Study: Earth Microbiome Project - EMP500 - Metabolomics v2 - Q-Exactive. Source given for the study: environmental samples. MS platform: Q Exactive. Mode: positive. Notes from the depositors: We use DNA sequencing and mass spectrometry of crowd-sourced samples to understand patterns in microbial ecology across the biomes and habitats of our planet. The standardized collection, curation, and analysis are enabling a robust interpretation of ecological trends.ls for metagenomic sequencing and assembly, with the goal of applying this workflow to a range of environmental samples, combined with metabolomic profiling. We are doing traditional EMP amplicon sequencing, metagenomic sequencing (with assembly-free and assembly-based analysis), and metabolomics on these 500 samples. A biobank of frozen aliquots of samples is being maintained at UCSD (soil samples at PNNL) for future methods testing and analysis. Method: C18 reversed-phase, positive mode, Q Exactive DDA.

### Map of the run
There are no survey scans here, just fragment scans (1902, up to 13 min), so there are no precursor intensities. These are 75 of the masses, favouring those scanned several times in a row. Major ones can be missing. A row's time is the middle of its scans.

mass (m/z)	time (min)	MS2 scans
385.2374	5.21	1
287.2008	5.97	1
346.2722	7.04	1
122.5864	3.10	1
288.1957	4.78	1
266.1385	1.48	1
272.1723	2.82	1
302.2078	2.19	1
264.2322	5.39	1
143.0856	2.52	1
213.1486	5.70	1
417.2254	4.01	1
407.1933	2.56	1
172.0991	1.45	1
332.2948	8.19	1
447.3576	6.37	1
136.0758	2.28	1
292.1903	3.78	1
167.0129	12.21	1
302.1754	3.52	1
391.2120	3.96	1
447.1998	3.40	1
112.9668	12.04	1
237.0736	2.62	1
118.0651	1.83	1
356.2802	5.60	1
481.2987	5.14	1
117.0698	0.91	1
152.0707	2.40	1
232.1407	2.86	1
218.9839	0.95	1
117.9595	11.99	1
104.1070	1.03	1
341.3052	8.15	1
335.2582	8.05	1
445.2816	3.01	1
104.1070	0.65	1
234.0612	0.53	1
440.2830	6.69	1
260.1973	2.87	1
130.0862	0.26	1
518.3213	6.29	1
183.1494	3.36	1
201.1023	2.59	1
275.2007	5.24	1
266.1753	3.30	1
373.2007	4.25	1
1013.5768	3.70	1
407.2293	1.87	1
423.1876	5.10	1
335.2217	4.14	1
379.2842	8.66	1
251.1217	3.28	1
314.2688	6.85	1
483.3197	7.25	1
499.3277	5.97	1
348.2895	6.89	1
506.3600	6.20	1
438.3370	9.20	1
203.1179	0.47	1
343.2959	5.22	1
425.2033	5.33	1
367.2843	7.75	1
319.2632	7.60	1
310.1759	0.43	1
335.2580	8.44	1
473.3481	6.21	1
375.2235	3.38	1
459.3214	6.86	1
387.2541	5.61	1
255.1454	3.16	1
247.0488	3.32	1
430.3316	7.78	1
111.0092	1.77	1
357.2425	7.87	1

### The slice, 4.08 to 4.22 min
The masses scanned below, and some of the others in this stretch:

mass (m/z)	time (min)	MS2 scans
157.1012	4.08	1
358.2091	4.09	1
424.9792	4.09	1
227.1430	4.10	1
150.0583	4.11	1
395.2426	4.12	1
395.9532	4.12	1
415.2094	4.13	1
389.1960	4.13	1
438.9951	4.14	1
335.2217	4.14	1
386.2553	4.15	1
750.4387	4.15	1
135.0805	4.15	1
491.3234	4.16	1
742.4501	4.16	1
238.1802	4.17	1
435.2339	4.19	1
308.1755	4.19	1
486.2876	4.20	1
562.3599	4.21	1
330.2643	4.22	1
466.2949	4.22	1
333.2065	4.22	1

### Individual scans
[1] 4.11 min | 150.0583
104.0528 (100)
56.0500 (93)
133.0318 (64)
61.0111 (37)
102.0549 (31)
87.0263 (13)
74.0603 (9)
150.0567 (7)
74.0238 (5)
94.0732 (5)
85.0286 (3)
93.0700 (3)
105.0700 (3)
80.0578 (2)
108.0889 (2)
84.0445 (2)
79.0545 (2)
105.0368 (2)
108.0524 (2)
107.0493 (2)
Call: Neutral formula C5H11NO2S ([M+H]+); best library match Methionine, SMILES CSCCC(N)C(=O)O.
Peak formulas, by exact mass:
  m/z 150.0567 precursor
  m/z 133.0318 C5H9O2S+
  m/z 105.0368 C4H9OS+
  m/z 104.0528 C4H10NS+
  m/z 102.0549 C4H8NO2+
  m/z 87.0263 C4H7S+
  m/z 85.0286 C4H5O2+
  m/z 84.0445 C4H6NO+
  m/z 74.0603 C3H8NO+
  m/z 74.0238 C2H4NO2+
  m/z 61.0111 C2H5S+
  m/z 56.0500 C3H6N+

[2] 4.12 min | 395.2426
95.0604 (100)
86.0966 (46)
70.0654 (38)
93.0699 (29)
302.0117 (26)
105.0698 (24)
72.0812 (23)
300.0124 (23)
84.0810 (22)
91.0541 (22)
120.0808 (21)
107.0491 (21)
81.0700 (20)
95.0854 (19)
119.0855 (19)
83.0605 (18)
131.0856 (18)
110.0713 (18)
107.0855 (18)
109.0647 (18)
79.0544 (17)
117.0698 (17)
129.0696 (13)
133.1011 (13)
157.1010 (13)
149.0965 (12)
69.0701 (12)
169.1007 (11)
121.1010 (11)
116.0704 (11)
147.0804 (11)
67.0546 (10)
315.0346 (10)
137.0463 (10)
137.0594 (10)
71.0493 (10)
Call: By mass alone: 169.1007 C13H13+, 157.1010 C12H13+, 149.0965 C10H13O+, 133.1011 C10H13+, 131.0856 C10H11+, 129.0696 C10H9+, 121.1010 C9H13+, 120.0808 C8H10N+, 119.0855 C9H11+, 117.0698 C9H9+, 116.0704 C5H10NO2+, 110.0713 C5H8N3+, 109.0647 C7H9O+, 107.0855 C8H11+, 107.0491 C7H7O+, 105.0698 C8H9+, 95.0854 C7H11+, 95.0604 C5H7N2+, 93.0699 C7H9+, 91.0541 C7H7+, 86.0966 C5H12N+, 84.0810 C5H10N+, 83.0605 C4H7N2+, 81.0700 C6H9+, 79.0544 C6H7+, 72.0812 C4H10N+, 71.0493 C4H7O+, 70.0654 C4H8N+, 69.0701 C5H9+, 67.0546 C5H7+.

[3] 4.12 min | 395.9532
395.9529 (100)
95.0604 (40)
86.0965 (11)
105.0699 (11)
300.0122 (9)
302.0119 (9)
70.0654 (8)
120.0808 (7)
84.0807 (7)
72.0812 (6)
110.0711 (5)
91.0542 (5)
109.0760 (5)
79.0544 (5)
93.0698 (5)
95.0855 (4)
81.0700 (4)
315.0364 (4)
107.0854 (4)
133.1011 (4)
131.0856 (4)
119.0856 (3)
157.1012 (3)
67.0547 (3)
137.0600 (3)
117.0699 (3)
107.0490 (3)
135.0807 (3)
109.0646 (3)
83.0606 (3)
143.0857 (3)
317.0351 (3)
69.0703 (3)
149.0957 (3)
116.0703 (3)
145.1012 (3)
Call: By mass alone: 157.1012 C12H13+, 149.0957 C10H13O+, 145.1012 C11H13+, 143.0857 C11H11+, 137.0600 C8H9O2+, 135.0807 C9H11O+, 133.1011 C10H13+, 131.0856 C10H11+, 120.0808 C8H10N+, 119.0856 C9H11+, 117.0699 C9H9+, 116.0703 C5H10NO2+, 110.0711 C5H8N3+, 109.0760 C6H9N2+, 109.0646 C7H9O+, 107.0854 C8H11+, 107.0490 C7H7O+, 105.0699 C8H9+, 95.0855 C7H11+, 95.0604 C5H7N2+, 93.0698 C7H9+, 91.0542 C7H7+, 86.0965 C5H12N+, 84.0807 C5H10N+, 83.0606 C4H7N2+, 81.0700 C6H9+, 79.0544 C6H7+, 72.0812 C4H10N+, 70.0654 C4H8N+, 69.0703 C5H9+, 67.0547 C5H7+.

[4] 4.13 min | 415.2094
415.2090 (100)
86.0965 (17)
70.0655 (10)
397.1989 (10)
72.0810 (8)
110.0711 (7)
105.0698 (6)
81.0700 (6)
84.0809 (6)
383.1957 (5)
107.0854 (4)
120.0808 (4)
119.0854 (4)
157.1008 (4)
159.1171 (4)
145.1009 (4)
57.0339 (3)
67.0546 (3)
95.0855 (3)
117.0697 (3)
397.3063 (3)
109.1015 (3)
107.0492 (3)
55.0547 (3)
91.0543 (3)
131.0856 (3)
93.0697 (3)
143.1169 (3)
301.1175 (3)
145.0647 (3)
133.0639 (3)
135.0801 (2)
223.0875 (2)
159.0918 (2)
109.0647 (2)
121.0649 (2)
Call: Precursor loses H2O to 397.1989. By mass alone: 159.1171 C12H15+, 159.0918 C10H11N2+, 157.1008 C12H13+, 145.1009 C11H13+, 135.0801 C9H11O+, 131.0856 C10H11+, 121.0649 C8H9O+, 120.0808 C8H10N+, 119.0854 C9H11+, 117.0697 C9H9+, 110.0711 C5H8N3+, 109.1015 C8H13+, 109.0647 C7H9O+, 107.0854 C8H11+, 107.0492 C7H7O+, 105.0698 C8H9+, 95.0855 C7H11+, 93.0697 C7H9+, 91.0543 C7H7+, 86.0965 C5H12N+, 84.0809 C5H10N+, 81.0700 C6H9+, 72.0810 C4H10N+, 70.0655 C4H8N+, 67.0546 C5H7+, 57.0339 C3H5O+, 55.0547 C4H7+. Ranked ion formulas (unconfirmed): C20H27N6O4+ 0.18.

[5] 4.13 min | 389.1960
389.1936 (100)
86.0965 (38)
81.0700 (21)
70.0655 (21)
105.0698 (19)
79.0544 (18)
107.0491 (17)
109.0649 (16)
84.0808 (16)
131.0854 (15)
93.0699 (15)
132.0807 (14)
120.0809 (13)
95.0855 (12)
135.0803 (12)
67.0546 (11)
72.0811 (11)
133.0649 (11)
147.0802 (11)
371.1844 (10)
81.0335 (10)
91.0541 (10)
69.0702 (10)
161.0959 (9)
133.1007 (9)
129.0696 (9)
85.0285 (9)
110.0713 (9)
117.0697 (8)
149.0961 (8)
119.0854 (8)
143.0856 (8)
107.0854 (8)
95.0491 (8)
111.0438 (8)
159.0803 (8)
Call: Precursor loses H2O to 371.1844. By mass alone: 149.0961 C10H13O+, 143.0856 C11H11+, 135.0803 C9H11O+, 133.1007 C10H13+, 132.0807 C9H10N+, 131.0854 C10H11+, 129.0696 C10H9+, 120.0809 C8H10N+, 119.0854 C9H11+, 117.0697 C9H9+, 111.0438 C6H7O2+, 110.0713 C5H8N3+, 109.0649 C7H9O+, 107.0854 C8H11+, 107.0491 C7H7O+, 105.0698 C8H9+, 95.0855 C7H11+, 95.0491 C6H7O+, 93.0699 C7H9+, 91.0541 C7H7+, 86.0965 C5H12N+, 85.0285 C4H5O2+, 84.0808 C5H10N+, 81.0700 C6H9+, 81.0335 C5H5O+, 79.0544 C6H7+, 72.0811 C4H10N+, 70.0655 C4H8N+, 69.0702 C5H9+, 67.0546 C5H7+.

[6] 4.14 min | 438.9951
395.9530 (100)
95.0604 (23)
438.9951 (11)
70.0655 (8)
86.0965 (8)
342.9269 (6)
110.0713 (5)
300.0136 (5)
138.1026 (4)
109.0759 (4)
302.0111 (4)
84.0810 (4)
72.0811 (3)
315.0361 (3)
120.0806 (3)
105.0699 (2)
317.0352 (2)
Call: By mass alone: 110.0713 C5H8N3+, 95.0604 C5H7N2+, 86.0965 C5H12N+, 70.0655 C4H8N+. Ranked ion formulas (unconfirmed): C20H13BrClN4O+ 0.45.

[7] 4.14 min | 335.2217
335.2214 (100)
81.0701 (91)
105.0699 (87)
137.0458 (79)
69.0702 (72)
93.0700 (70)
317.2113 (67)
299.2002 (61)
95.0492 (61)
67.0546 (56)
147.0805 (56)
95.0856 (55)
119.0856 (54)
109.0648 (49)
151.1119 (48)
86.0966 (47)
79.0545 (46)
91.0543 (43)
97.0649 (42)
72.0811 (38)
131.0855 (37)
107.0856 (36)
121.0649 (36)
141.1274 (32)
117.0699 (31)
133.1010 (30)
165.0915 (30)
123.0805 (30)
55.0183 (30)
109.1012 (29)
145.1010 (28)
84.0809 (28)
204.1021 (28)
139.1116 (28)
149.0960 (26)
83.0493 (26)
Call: Precursor loses H2O to 317.2113, 2 H2O to 299.2002. By mass alone: 165.0915 C10H13O2+, 151.1119 C10H15O+, 149.0960 C10H13O+, 145.1010 C11H13+, 141.1274 C9H17O+, 139.1116 C9H15O+, 133.1010 C10H13+, 131.0855 C10H11+, 123.0805 C8H11O+, 121.0649 C8H9O+, 119.0856 C9H11+, 117.0699 C9H9+, 109.1012 C8H13+, 109.0648 C7H9O+, 107.0856 C8H11+, 105.0699 C8H9+, 97.0649 C6H9O+, 95.0856 C7H11+, 95.0492 C6H7O+, 93.0700 C7H9+, 91.0543 C7H7+, 86.0966 C5H12N+, 84.0809 C5H10N+, 83.0493 C5H7O+, 81.0701 C6H9+, 79.0545 C6H7+, 72.0811 C4H10N+, 69.0702 C5H9+, 67.0546 C5H7+, 55.0183 C3H3O+.

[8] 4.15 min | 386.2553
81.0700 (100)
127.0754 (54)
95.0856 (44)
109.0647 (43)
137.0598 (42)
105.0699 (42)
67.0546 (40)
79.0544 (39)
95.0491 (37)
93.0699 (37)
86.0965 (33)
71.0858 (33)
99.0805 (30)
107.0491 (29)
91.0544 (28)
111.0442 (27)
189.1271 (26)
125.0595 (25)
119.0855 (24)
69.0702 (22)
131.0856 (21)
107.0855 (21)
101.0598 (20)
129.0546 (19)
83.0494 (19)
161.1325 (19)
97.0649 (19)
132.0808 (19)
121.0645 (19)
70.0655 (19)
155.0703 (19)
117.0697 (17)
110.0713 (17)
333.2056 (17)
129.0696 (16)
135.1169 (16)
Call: The ion is C20H36NO6+.
Peak formulas, by exact mass:
  m/z 333.2056 C20H29O4+
  m/z 189.1271 C13H17O+
  m/z 161.1325 C12H17+
  m/z 155.0703 C8H11O3+
  m/z 137.0598 C8H9O2+
  m/z 135.1169 C10H15+
  m/z 131.0856 C10H11+
  m/z 129.0696 C10H9+
  m/z 129.0546 C6H9O3+
  m/z 127.0754 C7H11O2+
  m/z 125.0595 C7H9O2+
  m/z 121.0645 C8H9O+
  m/z 119.0855 C9H11+
  m/z 117.0697 C9H9+
  m/z 111.0442 C6H7O2+
  m/z 109.0647 C7H9O+
  m/z 107.0855 C8H11+
  m/z 107.0491 C7H7O+
  m/z 105.0699 C8H9+
  m/z 101.0598 C5H9O2+
  m/z 99.0805 C6H11O+
  m/z 97.0649 C6H9O+
  m/z 95.0856 C7H11+
  m/z 95.0491 C6H7O+
  m/z 93.0699 C7H9+
  m/z 91.0544 C7H7+
  m/z 83.0494 C5H7O+
  m/z 81.0700 C6H9+
  m/z 79.0544 C6H7+
  m/z 71.0858 C5H11+
  m/z 69.0702 C5H9+
  m/z 67.0546 C5H7+

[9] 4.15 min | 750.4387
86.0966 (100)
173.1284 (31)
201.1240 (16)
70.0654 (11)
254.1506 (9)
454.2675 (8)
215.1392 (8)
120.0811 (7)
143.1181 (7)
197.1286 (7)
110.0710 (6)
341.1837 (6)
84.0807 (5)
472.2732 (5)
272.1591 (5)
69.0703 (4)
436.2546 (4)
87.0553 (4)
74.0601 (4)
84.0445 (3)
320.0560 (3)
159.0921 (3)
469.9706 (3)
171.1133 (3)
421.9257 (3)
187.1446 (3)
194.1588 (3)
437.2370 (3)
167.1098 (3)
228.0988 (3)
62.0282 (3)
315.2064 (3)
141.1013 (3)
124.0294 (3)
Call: Best ion formula, uncertain: C36H60N7O10+. Another ion of the same compound would help confirm this.
Peak formulas, by exact mass:
  m/z 472.2732 C16H38N7O9+
  m/z 254.1506 C12H20N3O3+
  m/z 215.1392 C10H19N2O3+
  m/z 201.1240 C9H17N2O3+
  m/z 197.1286 C10H17N2O2+
  m/z 173.1284 C8H17N2O2+
  m/z 143.1181 C7H15N2O+
  m/z 120.0811 C8H10N+
  m/z 110.0710 C5H8N3+
  m/z 86.0966 C5H12N+
  m/z 84.0807 C5H10N+
  m/z 70.0654 C4H8N+
  m/z 69.0703 C5H9+

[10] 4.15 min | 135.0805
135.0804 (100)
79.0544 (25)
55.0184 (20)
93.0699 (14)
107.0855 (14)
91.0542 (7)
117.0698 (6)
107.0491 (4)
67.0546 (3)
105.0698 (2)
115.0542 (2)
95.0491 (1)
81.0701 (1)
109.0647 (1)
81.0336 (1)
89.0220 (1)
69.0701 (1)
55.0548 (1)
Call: The ion is C9H11O+.
Peak formulas, by exact mass:
  m/z 135.0804 precursor
  m/z 117.0698 C9H9+
  m/z 107.0855 C8H11+
  m/z 107.0491 C7H7O+
  m/z 105.0698 C8H9+
  m/z 95.0491 C6H7O+
  m/z 93.0699 C7H9+
  m/z 91.0542 C7H7+
  m/z 81.0701 C6H9+
  m/z 79.0544 C6H7+
  m/z 67.0546 C5H7+
  m/z 55.0184 C3H3O+

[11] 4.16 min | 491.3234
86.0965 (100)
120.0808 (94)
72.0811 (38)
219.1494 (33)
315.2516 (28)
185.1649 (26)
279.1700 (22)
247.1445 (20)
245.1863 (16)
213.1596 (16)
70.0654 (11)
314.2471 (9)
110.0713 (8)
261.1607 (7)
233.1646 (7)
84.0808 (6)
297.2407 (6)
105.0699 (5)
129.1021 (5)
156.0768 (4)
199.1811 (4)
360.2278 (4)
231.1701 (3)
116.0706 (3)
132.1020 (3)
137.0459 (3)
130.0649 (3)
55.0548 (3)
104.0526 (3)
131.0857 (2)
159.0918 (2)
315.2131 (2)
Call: Ion C26H43N4O5+, likely [M+H]+ of C26H42N4O5; structure open.
Peak formulas, by exact mass:
  m/z 314.2471 C21H32NO+
  m/z 279.1700 C15H23N2O3+
  m/z 261.1607 C15H21N2O2+
  m/z 247.1445 C14H19N2O2+
  m/z 245.1863 C12H25N2O3+
  m/z 233.1646 C14H21N2O+
  m/z 219.1494 C13H19N2O+
  m/z 213.1596 C11H21N2O2+
  m/z 185.1649 C10H21N2O+
  m/z 156.0768 C6H10N3O2+
  m/z 129.1021 C6H13N2O+
  m/z 120.0808 C8H10N+
  m/z 110.0713 C5H8N3+
  m/z 105.0699 C8H9+
  m/z 86.0965 C5H12N+
  m/z 84.0808 C5H10N+
  m/z 72.0811 C4H10N+
  m/z 70.0654 C4H8N+

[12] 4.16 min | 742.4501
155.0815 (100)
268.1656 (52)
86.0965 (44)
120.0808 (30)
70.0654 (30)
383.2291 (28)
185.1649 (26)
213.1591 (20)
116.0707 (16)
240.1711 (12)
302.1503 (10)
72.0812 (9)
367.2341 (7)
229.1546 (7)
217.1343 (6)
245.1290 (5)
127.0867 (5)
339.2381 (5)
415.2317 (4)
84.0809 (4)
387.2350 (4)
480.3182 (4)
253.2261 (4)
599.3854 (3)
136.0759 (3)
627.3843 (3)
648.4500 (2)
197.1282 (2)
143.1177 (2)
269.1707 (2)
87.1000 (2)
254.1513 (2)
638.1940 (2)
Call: Best ion formula, uncertain: C38H60N7O8+.
Ranked candidates for C38H59N7O8 [M+H]+:
  CCC(C)C(NC(=O)C(NC(=O)C1CCCN1C(=O)C(Cc1ccccc1)NC(=O)C1CCCN1C(=O)CN)C(C)CC)C(=O)NC(C(=O)O)C(C)C (0.20)
  CCC(C)C(NC(=O)C1CCCN1C(=O)C(Cc1ccccc1)NC(=O)C1CCCN1C(=O)CN)C(=O)NC(CC(C)C)C(=O)NC(C(=O)O)C(C)C (0.03)
  something else (0.77)
Peak formulas, by exact mass:
  m/z 415.2317 C21H35O8+
  m/z 387.2350 C16H31N6O5+
  m/z 383.2291 C18H31N4O5+
  m/z 367.2341 C18H31N4O4+
  m/z 302.1503 C16H20N3O3+
  m/z 268.1656 C13H22N3O3+
  m/z 245.1290 C14H17N2O2+
  m/z 240.1711 C12H22N3O2+
  m/z 229.1546 C11H21N2O3+
  m/z 217.1343 C13H17N2O+
  m/z 213.1591 C11H21N2O2+
  m/z 185.1649 C10H21N2O+
  m/z 155.0815 C7H11N2O2+
  m/z 127.0867 C6H11N2O+
  m/z 120.0808 C8H10N+
  m/z 116.0707 C5H10NO2+
  m/z 86.0965 C5H12N+
  m/z 84.0809 C5H10N+
  m/z 72.0812 C4H10N+
  m/z 70.0654 C4H8N+

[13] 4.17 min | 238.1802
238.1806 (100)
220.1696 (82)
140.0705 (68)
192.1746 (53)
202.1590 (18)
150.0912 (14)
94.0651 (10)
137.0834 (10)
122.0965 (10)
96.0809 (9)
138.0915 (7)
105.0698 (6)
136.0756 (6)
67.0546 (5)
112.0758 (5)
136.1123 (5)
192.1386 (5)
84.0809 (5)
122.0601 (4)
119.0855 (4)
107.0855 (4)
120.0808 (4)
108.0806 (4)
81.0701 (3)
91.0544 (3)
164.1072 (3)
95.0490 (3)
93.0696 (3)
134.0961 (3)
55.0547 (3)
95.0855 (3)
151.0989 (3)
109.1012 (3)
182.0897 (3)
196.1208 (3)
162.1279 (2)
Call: Ion C14H24NO2+, likely [M+H]+ of C14H23NO2; structure open.
Ranked candidates for C14H23NO2 [M+H]+:
  4-oct-7-enoylazepan-2-one, C=CCCCCCC(=O)C1CCCNC(=O)C1 (0.10)
  something else (0.90)
Peak formulas, by exact mass:
  m/z 238.1806 precursor
  m/z 220.1696 C14H22NO+
  m/z 202.1590 C14H20N+
  m/z 192.1746 C13H22N+
  m/z 192.1386 C12H18NO+
  m/z 164.1072 C10H14NO+
  m/z 150.0912 C9H12NO+
  m/z 140.0705 C7H10NO2+
  m/z 138.0915 C8H12NO+
  m/z 137.0834 C8H11NO+•
  m/z 136.1123 C9H14N+
  m/z 136.0756 C8H10NO+
  m/z 122.0965 C8H12N+
  m/z 122.0601 C7H8NO+
  m/z 120.0808 C8H10N+
  m/z 119.0855 C9H11+
  m/z 112.0758 C6H10NO+
  m/z 108.0806 C7H10N+
  m/z 107.0855 C8H11+
  m/z 105.0698 C8H9+
  m/z 96.0809 C6H10N+
  m/z 94.0651 C6H8N+
  m/z 91.0544 C7H7+
  m/z 84.0809 C5H10N+
  m/z 81.0701 C6H9+
  m/z 67.0546 C5H7+

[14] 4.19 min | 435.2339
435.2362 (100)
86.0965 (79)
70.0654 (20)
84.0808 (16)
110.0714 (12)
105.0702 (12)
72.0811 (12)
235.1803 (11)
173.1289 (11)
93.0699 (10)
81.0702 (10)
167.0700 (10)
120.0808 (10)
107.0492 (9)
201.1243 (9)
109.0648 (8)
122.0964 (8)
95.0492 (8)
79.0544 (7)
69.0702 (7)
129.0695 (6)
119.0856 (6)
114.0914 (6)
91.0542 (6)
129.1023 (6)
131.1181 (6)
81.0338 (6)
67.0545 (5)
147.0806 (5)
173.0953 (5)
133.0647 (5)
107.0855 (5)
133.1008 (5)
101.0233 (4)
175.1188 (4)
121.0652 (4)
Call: Ranked ion formulas (unconfirmed): C19H35N2O9+ 0.56. Under C19H35N2O9+: assigned product ions: 235.1803 C14H23N2O+, 201.1243 C9H17N2O3+, 173.1289 C8H17N2O2+, 173.0953 C12H13O+, 167.0700 C9H11O3+, 147.0806 C10H11O+, 133.1008 C10H13+, 133.0647 C9H9O+, 131.1181 C6H15N2O+, 129.1023 C6H13N2O+, 129.0695 C10H9+, 122.0964 C8H12N+, 121.0652 C8H9O+, 120.0808 C8H10N+, 119.0856 C9H11+, 114.0914 C6H12NO+, 109.0648 C7H9O+, 107.0855 C8H11+, 107.0492 C7H7O+, 105.0702 C8H9+, 101.0233 C4H5O3+, 95.0492 C6H7O+, 93.0699 C7H9+, 91.0542 C7H7+, 86.0965 C5H12N+, 84.0808 C5H10N+, 81.0702 C6H9+, 81.0338 C5H5O+, 79.0544 C6H7+, 72.0811 C4H10N+, 70.0654 C4H8N+, 69.0702 C5H9+, 67.0545 C5H7+.

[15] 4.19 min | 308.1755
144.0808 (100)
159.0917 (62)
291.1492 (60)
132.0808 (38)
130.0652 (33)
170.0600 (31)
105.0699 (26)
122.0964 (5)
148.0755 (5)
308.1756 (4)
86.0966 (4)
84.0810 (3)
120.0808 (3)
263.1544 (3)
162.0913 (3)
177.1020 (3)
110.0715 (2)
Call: Likely 2-amino-3-(1H-indol-3-yl)-N-(2-phenylethyl)propanamide, NC(Cc1c[nH]c2ccccc12)C(=O)NCCc1ccccc1 (C19H21N3O, [M+H]+). Class: Carboxylic acids and derivatives.
Ranked candidates for C19H21N3O [M+H]+:
  2-amino-3-(1H-indol-3-yl)-N-(2-phenylethyl)propanamide, NC(Cc1c[nH]c2ccccc12)C(=O)NCCc1ccccc1 (0.81)
  something else (0.19)
Peak formulas, by exact mass:
  m/z 308.1756 precursor
  m/z 291.1492 C19H19N2O+
  m/z 170.0600 C11H8NO+
  m/z 159.0917 C10H11N2+ tryptophan immonium
  m/z 148.0755 C9H10NO+ (*C(=O)NCCc1ccccc1)
  m/z 144.0808 C10H10N+
  m/z 132.0808 C9H10N+ (*Cc1c[nH]c2ccccc12)
  m/z 130.0652 C9H8N+ indolylmethyl (quinolinium)
  m/z 122.0964 C8H12N+
  m/z 105.0699 C8H9+ (*CCc1ccccc1)

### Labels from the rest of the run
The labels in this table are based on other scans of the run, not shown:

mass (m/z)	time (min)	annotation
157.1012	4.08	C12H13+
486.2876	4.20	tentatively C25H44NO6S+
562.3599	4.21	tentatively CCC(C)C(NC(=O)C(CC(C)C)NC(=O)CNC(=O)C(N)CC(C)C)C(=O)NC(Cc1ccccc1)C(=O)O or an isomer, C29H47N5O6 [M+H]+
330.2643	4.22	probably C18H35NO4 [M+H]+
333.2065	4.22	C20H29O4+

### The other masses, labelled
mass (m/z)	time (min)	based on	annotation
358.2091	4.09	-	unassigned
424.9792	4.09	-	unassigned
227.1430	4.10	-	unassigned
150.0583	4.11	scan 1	putatively Methionine, C5H11NO2S [M+H]+
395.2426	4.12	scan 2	unassigned
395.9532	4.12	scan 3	unassigned
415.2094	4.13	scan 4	unassigned
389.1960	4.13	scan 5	unassigned
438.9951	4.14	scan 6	unassigned
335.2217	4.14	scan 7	unassigned
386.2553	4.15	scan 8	C20H36NO6+
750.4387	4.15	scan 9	tentatively C36H60N7O10+
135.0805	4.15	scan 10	C9H11O+
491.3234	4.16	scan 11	probably C26H42N4O5 [M+H]+
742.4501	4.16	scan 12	tentatively C38H60N7O8+
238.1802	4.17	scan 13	probably C14H23NO2 [M+H]+
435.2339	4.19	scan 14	unassigned
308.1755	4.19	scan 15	likely 2-amino-3-(1H-indol-3-yl)-N-(2-phenylethyl)propanamide, C19H21N3O [M+H]+
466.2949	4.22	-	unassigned